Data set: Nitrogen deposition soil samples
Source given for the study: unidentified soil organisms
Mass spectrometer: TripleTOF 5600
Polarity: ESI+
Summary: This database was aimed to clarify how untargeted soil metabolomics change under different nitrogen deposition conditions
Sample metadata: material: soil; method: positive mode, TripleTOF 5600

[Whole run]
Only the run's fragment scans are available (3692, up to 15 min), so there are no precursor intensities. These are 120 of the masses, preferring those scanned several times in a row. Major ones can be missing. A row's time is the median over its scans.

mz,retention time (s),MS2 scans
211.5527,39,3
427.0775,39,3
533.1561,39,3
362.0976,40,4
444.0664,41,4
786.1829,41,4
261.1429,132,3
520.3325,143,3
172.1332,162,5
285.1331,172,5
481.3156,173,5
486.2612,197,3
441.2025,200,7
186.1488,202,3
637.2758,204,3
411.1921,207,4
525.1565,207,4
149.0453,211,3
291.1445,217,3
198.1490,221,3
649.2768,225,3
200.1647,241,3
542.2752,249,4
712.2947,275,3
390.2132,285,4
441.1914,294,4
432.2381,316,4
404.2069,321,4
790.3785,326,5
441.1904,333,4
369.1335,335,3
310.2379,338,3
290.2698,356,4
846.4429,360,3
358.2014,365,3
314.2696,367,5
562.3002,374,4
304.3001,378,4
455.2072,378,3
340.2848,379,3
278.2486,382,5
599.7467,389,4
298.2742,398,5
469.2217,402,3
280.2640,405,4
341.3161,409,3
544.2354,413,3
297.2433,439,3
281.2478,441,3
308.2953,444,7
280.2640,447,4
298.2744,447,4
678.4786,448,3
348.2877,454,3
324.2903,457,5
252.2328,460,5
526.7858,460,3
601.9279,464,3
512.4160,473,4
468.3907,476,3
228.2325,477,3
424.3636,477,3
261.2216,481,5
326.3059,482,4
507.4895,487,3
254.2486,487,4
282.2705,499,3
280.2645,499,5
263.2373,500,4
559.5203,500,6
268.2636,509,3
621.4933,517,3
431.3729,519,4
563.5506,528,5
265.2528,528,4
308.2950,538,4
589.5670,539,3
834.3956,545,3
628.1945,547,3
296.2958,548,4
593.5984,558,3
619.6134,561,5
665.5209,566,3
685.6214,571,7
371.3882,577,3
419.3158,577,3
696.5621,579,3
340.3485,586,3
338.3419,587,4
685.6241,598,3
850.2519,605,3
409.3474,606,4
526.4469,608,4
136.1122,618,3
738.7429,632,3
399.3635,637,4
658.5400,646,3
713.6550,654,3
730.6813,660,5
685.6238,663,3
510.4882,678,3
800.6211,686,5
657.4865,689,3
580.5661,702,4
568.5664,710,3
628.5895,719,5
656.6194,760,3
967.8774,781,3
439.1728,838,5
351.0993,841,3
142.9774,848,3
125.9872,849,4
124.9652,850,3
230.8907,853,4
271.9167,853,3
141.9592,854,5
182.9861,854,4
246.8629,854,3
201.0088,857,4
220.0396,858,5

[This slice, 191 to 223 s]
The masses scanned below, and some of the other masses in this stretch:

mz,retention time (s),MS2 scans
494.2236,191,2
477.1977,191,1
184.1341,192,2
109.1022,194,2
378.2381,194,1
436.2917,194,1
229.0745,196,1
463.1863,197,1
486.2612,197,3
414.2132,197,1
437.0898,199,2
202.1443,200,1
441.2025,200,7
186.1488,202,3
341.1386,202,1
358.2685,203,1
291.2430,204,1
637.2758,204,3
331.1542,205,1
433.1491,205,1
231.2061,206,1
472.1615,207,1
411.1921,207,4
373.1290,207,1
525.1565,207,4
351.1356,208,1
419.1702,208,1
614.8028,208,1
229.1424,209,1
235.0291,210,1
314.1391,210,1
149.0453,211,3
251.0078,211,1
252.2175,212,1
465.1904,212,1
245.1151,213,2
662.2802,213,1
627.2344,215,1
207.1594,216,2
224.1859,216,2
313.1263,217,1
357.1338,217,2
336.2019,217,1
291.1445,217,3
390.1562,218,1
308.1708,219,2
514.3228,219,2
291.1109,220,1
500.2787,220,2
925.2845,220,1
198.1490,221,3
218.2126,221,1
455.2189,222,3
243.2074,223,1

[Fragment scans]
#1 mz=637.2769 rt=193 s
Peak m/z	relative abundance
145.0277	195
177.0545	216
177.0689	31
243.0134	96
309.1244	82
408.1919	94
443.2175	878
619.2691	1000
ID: Formula candidates: C37H42NaO8+, score 0.26; C34H41N2O10+, score 0.17. Precursor loses H2O to 619.2691.

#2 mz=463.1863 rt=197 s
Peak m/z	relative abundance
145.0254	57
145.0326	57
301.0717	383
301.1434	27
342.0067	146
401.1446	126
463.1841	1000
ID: Likely Diferuloyl putrescine, COc1cc(C=CC(=O)NCCCCNC(=O)C=Cc2ccc(O)c(OC)c2)ccc1O (C24H28N2O6, [M+Na]+). Likely class: Cinnamic acids and derivatives. Another ion of the same compound would help confirm this.
Annotated peaks: 463.1841 C24H28N2NaO6+ precursor; 401.1446 C22H22N2NaO4+ (loss of C2H6O2)

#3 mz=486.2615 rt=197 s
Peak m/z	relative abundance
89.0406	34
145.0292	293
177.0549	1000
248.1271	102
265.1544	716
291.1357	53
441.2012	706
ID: Formula candidates: C24H41NO7P+, score 0.32. Precursor loses C2H7N to 441.2012.

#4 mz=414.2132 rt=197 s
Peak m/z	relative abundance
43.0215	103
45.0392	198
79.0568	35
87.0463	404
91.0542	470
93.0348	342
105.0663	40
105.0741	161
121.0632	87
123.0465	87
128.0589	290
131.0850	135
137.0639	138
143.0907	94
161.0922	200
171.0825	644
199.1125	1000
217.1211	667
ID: Best ion formula, uncertain: C20H32NO8+.
Annotated peaks: 217.1211 C14H17O2+; 199.1125 C14H15O+; 171.0825 C12H11O+; 131.0850 C10H11+; 93.0348 C6H5O+; 91.0542 C7H7+
Chance of each structure for C20H28O8 [M+NH4]+: Pteroside C, Cc1cc2c(c(C)c1CCOC1OC(CO)C(O)C(O)C1O)C(=O)C(C)C2O 34%; Cc1cc2c(c(C)c1CCO)C(=O)C(C)C2OC1OC(CO)C(O)C(O)C1O 6%; Pteroside P, Cc1c(CCOC2OC(CO)C(O)C(O)C2O)c(CO)cc2c1C(=O)C(C)C2 4%; other 56%

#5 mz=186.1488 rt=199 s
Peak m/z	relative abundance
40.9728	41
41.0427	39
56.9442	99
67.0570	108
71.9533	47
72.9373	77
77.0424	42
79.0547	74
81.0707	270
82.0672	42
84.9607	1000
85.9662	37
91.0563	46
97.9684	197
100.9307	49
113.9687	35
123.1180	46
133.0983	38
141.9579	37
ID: Composition C10H20NO2+; not identified further. Some main peaks are unassigned, so the spectrum may be mixed.

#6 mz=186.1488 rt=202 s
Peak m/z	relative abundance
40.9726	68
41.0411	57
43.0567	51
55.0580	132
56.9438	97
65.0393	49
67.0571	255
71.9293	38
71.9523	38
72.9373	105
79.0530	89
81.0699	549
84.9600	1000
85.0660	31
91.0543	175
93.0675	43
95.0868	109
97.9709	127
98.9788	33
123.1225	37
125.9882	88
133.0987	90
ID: Composition C10H20NO2+; not identified further. A better scan would help confirm this. Some main peaks are unassigned, so the spectrum may be mixed.

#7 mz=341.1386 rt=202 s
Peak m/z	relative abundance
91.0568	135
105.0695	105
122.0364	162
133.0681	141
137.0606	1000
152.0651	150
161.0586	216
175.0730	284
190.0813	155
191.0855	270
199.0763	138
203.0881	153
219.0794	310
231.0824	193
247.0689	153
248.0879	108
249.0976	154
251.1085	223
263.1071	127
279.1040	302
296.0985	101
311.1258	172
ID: Composition C20H21O5+; not identified further.
Annotated peaks: 311.1258 C19H19O4+ (loss of CH2O); 279.1040 C18H15O3+ (loss of C2H6O2); 263.1071 C18H15O2+ (loss of C2H6O3); 251.1085 C17H15O2+ (loss of C3H6O3); 231.0824 C17H11O+; 219.0794 C16H11O+; 203.0881 C16H11+; 199.0763 C13H11O2+; 191.0855 C15H11+; 137.0606 C8H9O2+; 105.0695 C8H9+

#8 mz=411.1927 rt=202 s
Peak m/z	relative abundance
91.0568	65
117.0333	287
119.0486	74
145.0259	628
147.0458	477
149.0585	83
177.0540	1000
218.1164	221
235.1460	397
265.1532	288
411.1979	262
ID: Likely COc1cc(C=CC(=O)NCCCCNC(=O)C=Cc2ccc(O)cc2)ccc1O (C23H26N2O5, [M+H]+). Likely class: Cinnamic acids and derivatives.
Annotated peaks: 265.1532 C14H21N2O3+; 235.1460 C13H19N2O2+; 177.0540 C10H9O3+ feruloyl acylium; 147.0458 C9H7O2+ coumaroyl acylium; 145.0259 C4H5N2O4+; 119.0486 C8H7O+; 117.0333 C8H5O+
Chance of each structure for C23H26N2O5 [M+H]+: COc1cc(C=CC(=O)NCCCCNC(=O)C=Cc2ccc(O)cc2)ccc1O 73%; Coumaroyl feruloylputrescine, COc1cc(C=CC(=O)N(CCCCN)C(=O)C=Cc2ccc(O)cc2)ccc1O 4%; other 23%

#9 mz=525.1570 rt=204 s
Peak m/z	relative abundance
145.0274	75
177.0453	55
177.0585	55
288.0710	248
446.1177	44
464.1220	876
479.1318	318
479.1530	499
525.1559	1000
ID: Formula candidates: C19H29N2O15+, score 0.43. Precursor loses CH2O2 to 479.1530.

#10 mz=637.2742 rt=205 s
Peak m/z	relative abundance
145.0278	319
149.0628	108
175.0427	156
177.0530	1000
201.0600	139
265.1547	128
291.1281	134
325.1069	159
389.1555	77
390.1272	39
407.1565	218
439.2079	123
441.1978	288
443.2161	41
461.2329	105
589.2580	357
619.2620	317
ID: Ion C32H40F3N2O8+; neutral C32H39F3N2O8, RDBE 13; structure open.
Annotated peaks: 619.2620 C32H38F3N2O7+ (loss of H2O); 201.0600 C5H13O8+; 175.0427 C4H9F2O5+; 149.0628 C6H10FO3+

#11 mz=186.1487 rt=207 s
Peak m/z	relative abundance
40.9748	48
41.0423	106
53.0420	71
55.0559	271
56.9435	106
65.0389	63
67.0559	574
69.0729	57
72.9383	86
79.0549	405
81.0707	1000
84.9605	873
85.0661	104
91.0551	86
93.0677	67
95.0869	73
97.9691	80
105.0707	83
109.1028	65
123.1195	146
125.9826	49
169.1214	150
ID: Composition C10H20NO2+; not identified further.
Annotated peaks: 169.1214 C10H17O2+ (loss of NH3); 109.1028 C8H13+ (loss of C2H7NO2); 105.0707 C8H9+; 95.0869 C7H11+ (loss of C3H9NO2); 91.0551 C7H7+; 85.0661 C5H9O+; 81.0707 C6H9+; 79.0549 C6H7+; 67.0559 C5H7+; 65.0389 C5H5+; 55.0559 C4H7+

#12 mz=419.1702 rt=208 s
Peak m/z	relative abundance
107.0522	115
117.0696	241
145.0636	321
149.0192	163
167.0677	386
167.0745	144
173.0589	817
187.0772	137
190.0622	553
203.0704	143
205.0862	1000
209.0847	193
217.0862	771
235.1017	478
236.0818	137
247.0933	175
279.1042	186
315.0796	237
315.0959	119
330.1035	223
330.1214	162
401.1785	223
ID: Tentatively syringaresinol, COc1cc(C2OCC3C(c4cc(OC)c(O)c(OC)c4)OCC23)cc(OC)c1O (C22H26O8, [M+H]+). A better scan would help confirm this.
Annotated peaks: 217.0862 C13H13O3+; 205.0862 C12H13O3+; 203.0704 C12H11O3+; 187.0772 C12H11O2+; 173.0589 C11H9O2+; 117.0696 C9H9+
Chance of each structure for C22H26O8 [M+H]+: syringaresinol, COc1cc(C2OCC3C(c4cc(OC)c(O)c(OC)c4)OCC23)cc(OC)c1O 54%; other 46%

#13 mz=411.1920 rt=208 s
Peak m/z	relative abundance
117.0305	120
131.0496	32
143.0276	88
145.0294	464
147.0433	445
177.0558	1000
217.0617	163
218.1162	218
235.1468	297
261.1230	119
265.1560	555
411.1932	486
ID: Likely COc1cc(C=CC(=O)NCCCCNC(=O)C=Cc2ccc(O)cc2)ccc1O (C23H26N2O5, [M+H]+). Likely class: Cinnamic acids and derivatives.
Annotated peaks: 411.1932 C23H27N2O5+ precursor; 265.1560 C14H21N2O3+; 261.1230 C14H17N2O3+; 217.0617 C11H9N2O3+; 177.0558 C10H9O3+ feruloyl acylium; 147.0433 C9H7O2+ coumaroyl acylium; 145.0294 C9H5O2+; 117.0305 C3H5N2O3+
Chance of each structure for C23H26N2O5 [M+H]+: COc1cc(C=CC(=O)NCCCCNC(=O)C=Cc2ccc(O)cc2)ccc1O 72%; Coumaroyl feruloylputrescine, COc1cc(C=CC(=O)N(CCCCN)C(=O)C=Cc2ccc(O)cc2)ccc1O 4%; other 24%

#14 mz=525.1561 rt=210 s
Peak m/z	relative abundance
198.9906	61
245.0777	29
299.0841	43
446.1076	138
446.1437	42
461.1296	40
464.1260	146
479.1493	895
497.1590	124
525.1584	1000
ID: Formula candidates: C19H29N2O15+, score 0.29; C23H29N2O10S+, score 0.12. Precursor loses CO to 497.1590, CH2O2 to 479.1493.

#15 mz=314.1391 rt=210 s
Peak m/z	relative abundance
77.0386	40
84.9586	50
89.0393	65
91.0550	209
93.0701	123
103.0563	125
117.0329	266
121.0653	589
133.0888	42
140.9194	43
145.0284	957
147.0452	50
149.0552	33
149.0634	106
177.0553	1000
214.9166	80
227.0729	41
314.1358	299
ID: Neutral formula C18H19NO4 ([M+H]+); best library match feruloyltyramine, SMILES COc1cc(C=CC(=O)NCCc2ccc(O)cc2)ccc1O. No standard was run, so an isomer is possible. Class: Benzenoids / Phenols.
Annotated peaks: 177.0553 C10H9O3+ feruloyl acylium; 145.0284 C9H5O2+; 121.0653 C8H9O+; 117.0329 C8H5O+; 93.0701 C7H9+; 91.0550 C7H7+ benzyl/tropylium; 89.0393 C7H5+; 77.0386 C6H5+ phenyl

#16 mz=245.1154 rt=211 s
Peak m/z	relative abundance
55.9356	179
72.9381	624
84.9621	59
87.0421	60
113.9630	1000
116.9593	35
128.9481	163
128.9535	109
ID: Best ion formula, uncertain: C10H22KO4+. Another ion of the same compound would help confirm this. Some main peaks are unassigned, so the spectrum may be mixed.

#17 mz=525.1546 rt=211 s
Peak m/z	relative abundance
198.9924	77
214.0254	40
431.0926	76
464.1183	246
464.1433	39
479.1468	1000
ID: Formula candidates: C23H29N2O10S+, score 0.23; C25H31Cl2N2O6+, score 0.10. Precursor loses CH2O2 to 479.1468.

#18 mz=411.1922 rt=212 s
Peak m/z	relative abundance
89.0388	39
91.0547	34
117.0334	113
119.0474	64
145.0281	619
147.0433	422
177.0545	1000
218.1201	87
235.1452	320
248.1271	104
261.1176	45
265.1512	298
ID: Likely COc1cc(C=CC(=O)NCCCCNC(=O)C=Cc2ccc(O)cc2)ccc1O (C23H26N2O5, [M+H]+). Likely class: Cinnamic acids and derivatives.
Annotated peaks: 248.1271 C14H18NO3+; 235.1452 C13H19N2O2+; 218.1201 C13H16NO2+; 177.0545 C10H9O3+ feruloyl acylium; 147.0433 C9H7O2+ coumaroyl acylium; 145.0281 C9H5O2+; 117.0334 C8H5O+
Chance of each structure for C23H26N2O5 [M+H]+: COc1cc(C=CC(=O)NCCCCNC(=O)C=Cc2ccc(O)cc2)ccc1O 73%; Coumaroyl feruloylputrescine, COc1cc(C=CC(=O)N(CCCCN)C(=O)C=Cc2ccc(O)cc2)ccc1O 4%; other 23%

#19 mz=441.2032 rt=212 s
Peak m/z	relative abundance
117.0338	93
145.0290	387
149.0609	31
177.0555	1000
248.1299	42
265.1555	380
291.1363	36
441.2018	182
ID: This mass peaks at the same time as that of scan 2, and the two masses fit one molecule, C24H28N2O6, as [M+Na]+ there and [M+H]+ here. Level 2: Diferuloyl putrescine | C24H28N2O6 | [M+H]+ | c1(C=CC(=O)NCCCCNC(=O)C=Cc2ccc(O)c(OC)c2)ccc(O)c(OC)c1. Compound class: Benzenoids > Phenols.
Annotated peaks: 441.2018 C24H29N2O6+ precursor; 265.1555 C14H21N2O3+; 248.1299 C14H18NO3+; 177.0555 C10H9O3+ feruloyl acylium; 149.0609 C9H9O2+; 145.0290 C9H5O2+; 117.0338 C8H5O+

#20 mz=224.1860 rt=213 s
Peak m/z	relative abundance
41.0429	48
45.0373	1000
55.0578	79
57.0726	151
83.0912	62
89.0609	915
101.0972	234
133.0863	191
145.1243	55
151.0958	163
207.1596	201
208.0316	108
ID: Composition C10H26NO4+; not identified further. Likely class: Organooxygen compounds.
Annotated peaks: 207.1596 C10H23O4+ (loss of NH3); 151.0958 C6H15O4+ (loss of C4H11N); 145.1243 C8H17O2+; 101.0972 C6H13O+; 89.0609 C4H9O2+

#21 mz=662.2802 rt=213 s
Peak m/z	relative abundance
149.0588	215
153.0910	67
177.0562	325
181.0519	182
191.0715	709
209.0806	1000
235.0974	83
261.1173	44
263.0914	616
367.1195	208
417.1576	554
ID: Formula candidates: C33H44NO13+, score 0.14.

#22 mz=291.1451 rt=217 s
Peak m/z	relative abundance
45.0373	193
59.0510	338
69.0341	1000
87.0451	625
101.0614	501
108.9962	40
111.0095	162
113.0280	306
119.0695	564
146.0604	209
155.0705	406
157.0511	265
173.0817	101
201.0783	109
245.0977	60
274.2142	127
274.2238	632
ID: Tentatively COC(=O)CC(C)OC(=O)CC(C)OC(=O)CC(C)O or a related isomer (C13H22O7, [M+H]+).
Annotated peaks: 201.0783 C9H13O5+ (loss of C4H10O2); 173.0817 C8H13O4+; 157.0511 C7H9O4+; 155.0705 C8H11O3+; 119.0695 C5H11O3+; 111.0095 C5H3O3+; 101.0614 C5H9O2+; 87.0451 C4H7O2+; 69.0341 C4H5O+
Chance of each structure for C13H22O7 [M+H]+: COC(=O)CC(C)OC(=O)CC(C)OC(=O)CC(C)O 34%; other 66%

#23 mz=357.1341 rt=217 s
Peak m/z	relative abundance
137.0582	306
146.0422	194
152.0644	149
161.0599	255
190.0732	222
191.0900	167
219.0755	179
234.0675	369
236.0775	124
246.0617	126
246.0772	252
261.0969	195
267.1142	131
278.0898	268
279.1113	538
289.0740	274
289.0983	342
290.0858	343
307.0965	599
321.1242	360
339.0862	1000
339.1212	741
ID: Best ion formula, uncertain: C20H21O6+. A better scan would help confirm this. Some main peaks are unassigned, so the spectrum may be mixed.

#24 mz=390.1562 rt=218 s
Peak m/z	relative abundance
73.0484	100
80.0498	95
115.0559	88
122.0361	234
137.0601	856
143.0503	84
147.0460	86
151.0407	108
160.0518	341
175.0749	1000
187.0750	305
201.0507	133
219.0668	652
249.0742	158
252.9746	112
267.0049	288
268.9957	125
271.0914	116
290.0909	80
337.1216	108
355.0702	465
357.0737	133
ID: Composition C20H24NO7+; not identified further.
Annotated peaks: 249.0742 C13H13O5+; 219.0668 C12H11O4+; 187.0750 C12H11O2+; 175.0749 C11H11O2+; 151.0407 C8H7O3+; 147.0460 C9H7O2+; 143.0503 C10H7O+; 137.0601 C8H9O2+; 115.0559 C9H7+
Chance of each structure for C20H20O7 [M+NH4]+: COc1cc(C2OC(=O)C3C(c4ccc(O)c(OC)c4)OCC23)ccc1O 30%; COc1cc(C2OCC3C(Oc4ccc5c(c4)OCO5)OCC23)ccc1O 4%; COc1cc(CC2C(=O)OCC2c2cc(OC)c3c(c2)OCO3)ccc1O 3%; other 63%

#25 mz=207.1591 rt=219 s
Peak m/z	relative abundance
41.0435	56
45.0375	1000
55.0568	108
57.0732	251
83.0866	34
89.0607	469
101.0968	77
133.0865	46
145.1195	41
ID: Tentatively Triethylene glycol monobutyl ether, CCCCOCCOCCOCCO (C10H22O4, [M+H]+). Some main peaks are unassigned, so the spectrum may be mixed.

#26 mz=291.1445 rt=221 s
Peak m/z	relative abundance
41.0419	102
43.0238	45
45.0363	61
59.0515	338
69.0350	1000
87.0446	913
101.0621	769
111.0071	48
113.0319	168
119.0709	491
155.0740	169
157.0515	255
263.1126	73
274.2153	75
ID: Tentatively COC(=O)CC(C)OC(=O)CC(C)OC(=O)CC(C)O (C13H22O7, [M+H]+). Likely class: Carboxylic acids and derivatives.
Annotated peaks: 263.1126 C11H19O7+ (loss of C2H4); 157.0515 C7H9O4+; 119.0709 C5H11O3+; 111.0071 C5H3O3+; 87.0446 C4H7O2+; 69.0350 C4H5O+
Chance of each structure for C13H22O7 [M+H]+: COC(=O)CC(C)OC(=O)CC(C)OC(=O)CC(C)O 52%; 3-[3-(4-hydroxybutanoyloxy)pentanoyloxy]butanoic acid, CCC(CC(=O)OC(C)CC(=O)O)OC(=O)CCCO 4%; other 44%

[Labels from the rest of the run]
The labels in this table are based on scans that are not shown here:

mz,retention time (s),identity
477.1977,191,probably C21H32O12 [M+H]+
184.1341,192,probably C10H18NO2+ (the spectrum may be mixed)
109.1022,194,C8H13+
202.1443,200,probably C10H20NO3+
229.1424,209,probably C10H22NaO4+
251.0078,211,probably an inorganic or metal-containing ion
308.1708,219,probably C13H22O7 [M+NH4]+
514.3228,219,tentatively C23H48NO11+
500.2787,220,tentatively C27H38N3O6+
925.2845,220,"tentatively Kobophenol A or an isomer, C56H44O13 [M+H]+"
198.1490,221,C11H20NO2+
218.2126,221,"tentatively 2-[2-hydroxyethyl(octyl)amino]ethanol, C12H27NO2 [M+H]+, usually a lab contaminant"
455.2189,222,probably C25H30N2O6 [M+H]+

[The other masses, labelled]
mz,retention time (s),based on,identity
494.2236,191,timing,probably [M+NH4]+ of the molecule that gives 477.1977 (C21H32O12)
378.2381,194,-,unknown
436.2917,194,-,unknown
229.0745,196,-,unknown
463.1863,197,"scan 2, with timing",probably [M+Na]+ of the molecule that gives 441.2025 (putatively Diferuloyl putrescine)
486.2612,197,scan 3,unknown
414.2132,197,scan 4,tentatively C20H32NO8+
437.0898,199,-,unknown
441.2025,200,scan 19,"putatively Diferuloyl putrescine, C24H28N2O6 [M+H]+"
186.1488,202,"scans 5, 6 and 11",probably C10H20NO2+ (the spectrum may be mixed)
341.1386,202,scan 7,C20H21O5+
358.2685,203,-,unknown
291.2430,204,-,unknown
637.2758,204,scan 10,C32H40F3N2O8+
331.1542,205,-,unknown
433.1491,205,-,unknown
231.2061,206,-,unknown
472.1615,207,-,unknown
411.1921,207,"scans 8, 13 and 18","likely COc1cc(C=CC(=O)NCCCCNC(=O)C=Cc2ccc(O)cc2)ccc1O, C23H26N2O5 [M+H]+"
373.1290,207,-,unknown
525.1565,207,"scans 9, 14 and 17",unknown
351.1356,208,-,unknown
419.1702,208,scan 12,"tentatively syringaresinol, C22H26O8 [M+H]+"
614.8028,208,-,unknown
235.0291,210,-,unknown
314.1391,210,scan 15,"putatively feruloyltyramine, C18H19NO4 [M+H]+"
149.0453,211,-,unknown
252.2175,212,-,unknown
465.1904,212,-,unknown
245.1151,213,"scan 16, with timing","probably [M+K]+ of the molecule that gives 207.1594 (tentatively Triethylene glycol monobutyl ether), usually a lab contaminant"
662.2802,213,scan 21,unknown
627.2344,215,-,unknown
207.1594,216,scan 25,"tentatively Triethylene glycol monobutyl ether, C10H22O4 [M+H]+ (the spectrum may be mixed), usually a lab contaminant"
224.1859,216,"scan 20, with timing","probably [M+NH4]+ of the molecule that gives 207.1594 (tentatively Triethylene glycol monobutyl ether), usually a lab contaminant"
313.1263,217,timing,probably [M+Na]+ of the molecule that gives 291.1445 (tentatively COC(=O)CC(C)OC(=O)CC(C)OC(=O)CC(C)O or an isomer)
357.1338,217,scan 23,tentatively C20H21O6+ (the spectrum may be mixed)
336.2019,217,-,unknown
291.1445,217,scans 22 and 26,"tentatively COC(=O)CC(C)OC(=O)CC(C)OC(=O)CC(C)O or an isomer, C13H22O7 [M+H]+"
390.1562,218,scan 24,C20H24NO7+
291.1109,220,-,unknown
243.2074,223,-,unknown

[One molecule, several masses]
- At 191 s, 2 masses probably come from one molecule, C21H32O12: 477.1977 [M+H]+ and 494.2236 [M+NH4]+.
- At 200 s, 2 masses probably come from one molecule, putatively Diferuloyl putrescine (C24H28N2O6): 441.2025 [M+H]+ and 463.1863 [M+Na]+.
- At 216 s, 3 masses probably come from one molecule, tentatively Triethylene glycol monobutyl ether (C10H22O4), usually a lab contaminant: 207.1594 [M+H]+, 224.1859 [M+NH4]+ and 245.1151 [M+K]+.
- At 217 s, 2 masses probably come from one molecule, tentatively COC(=O)CC(C)OC(=O)CC(C)OC(=O)CC(C)O or an isomer (C13H22O7): 291.1445 [M+H]+ and 313.1263 [M+Na]+.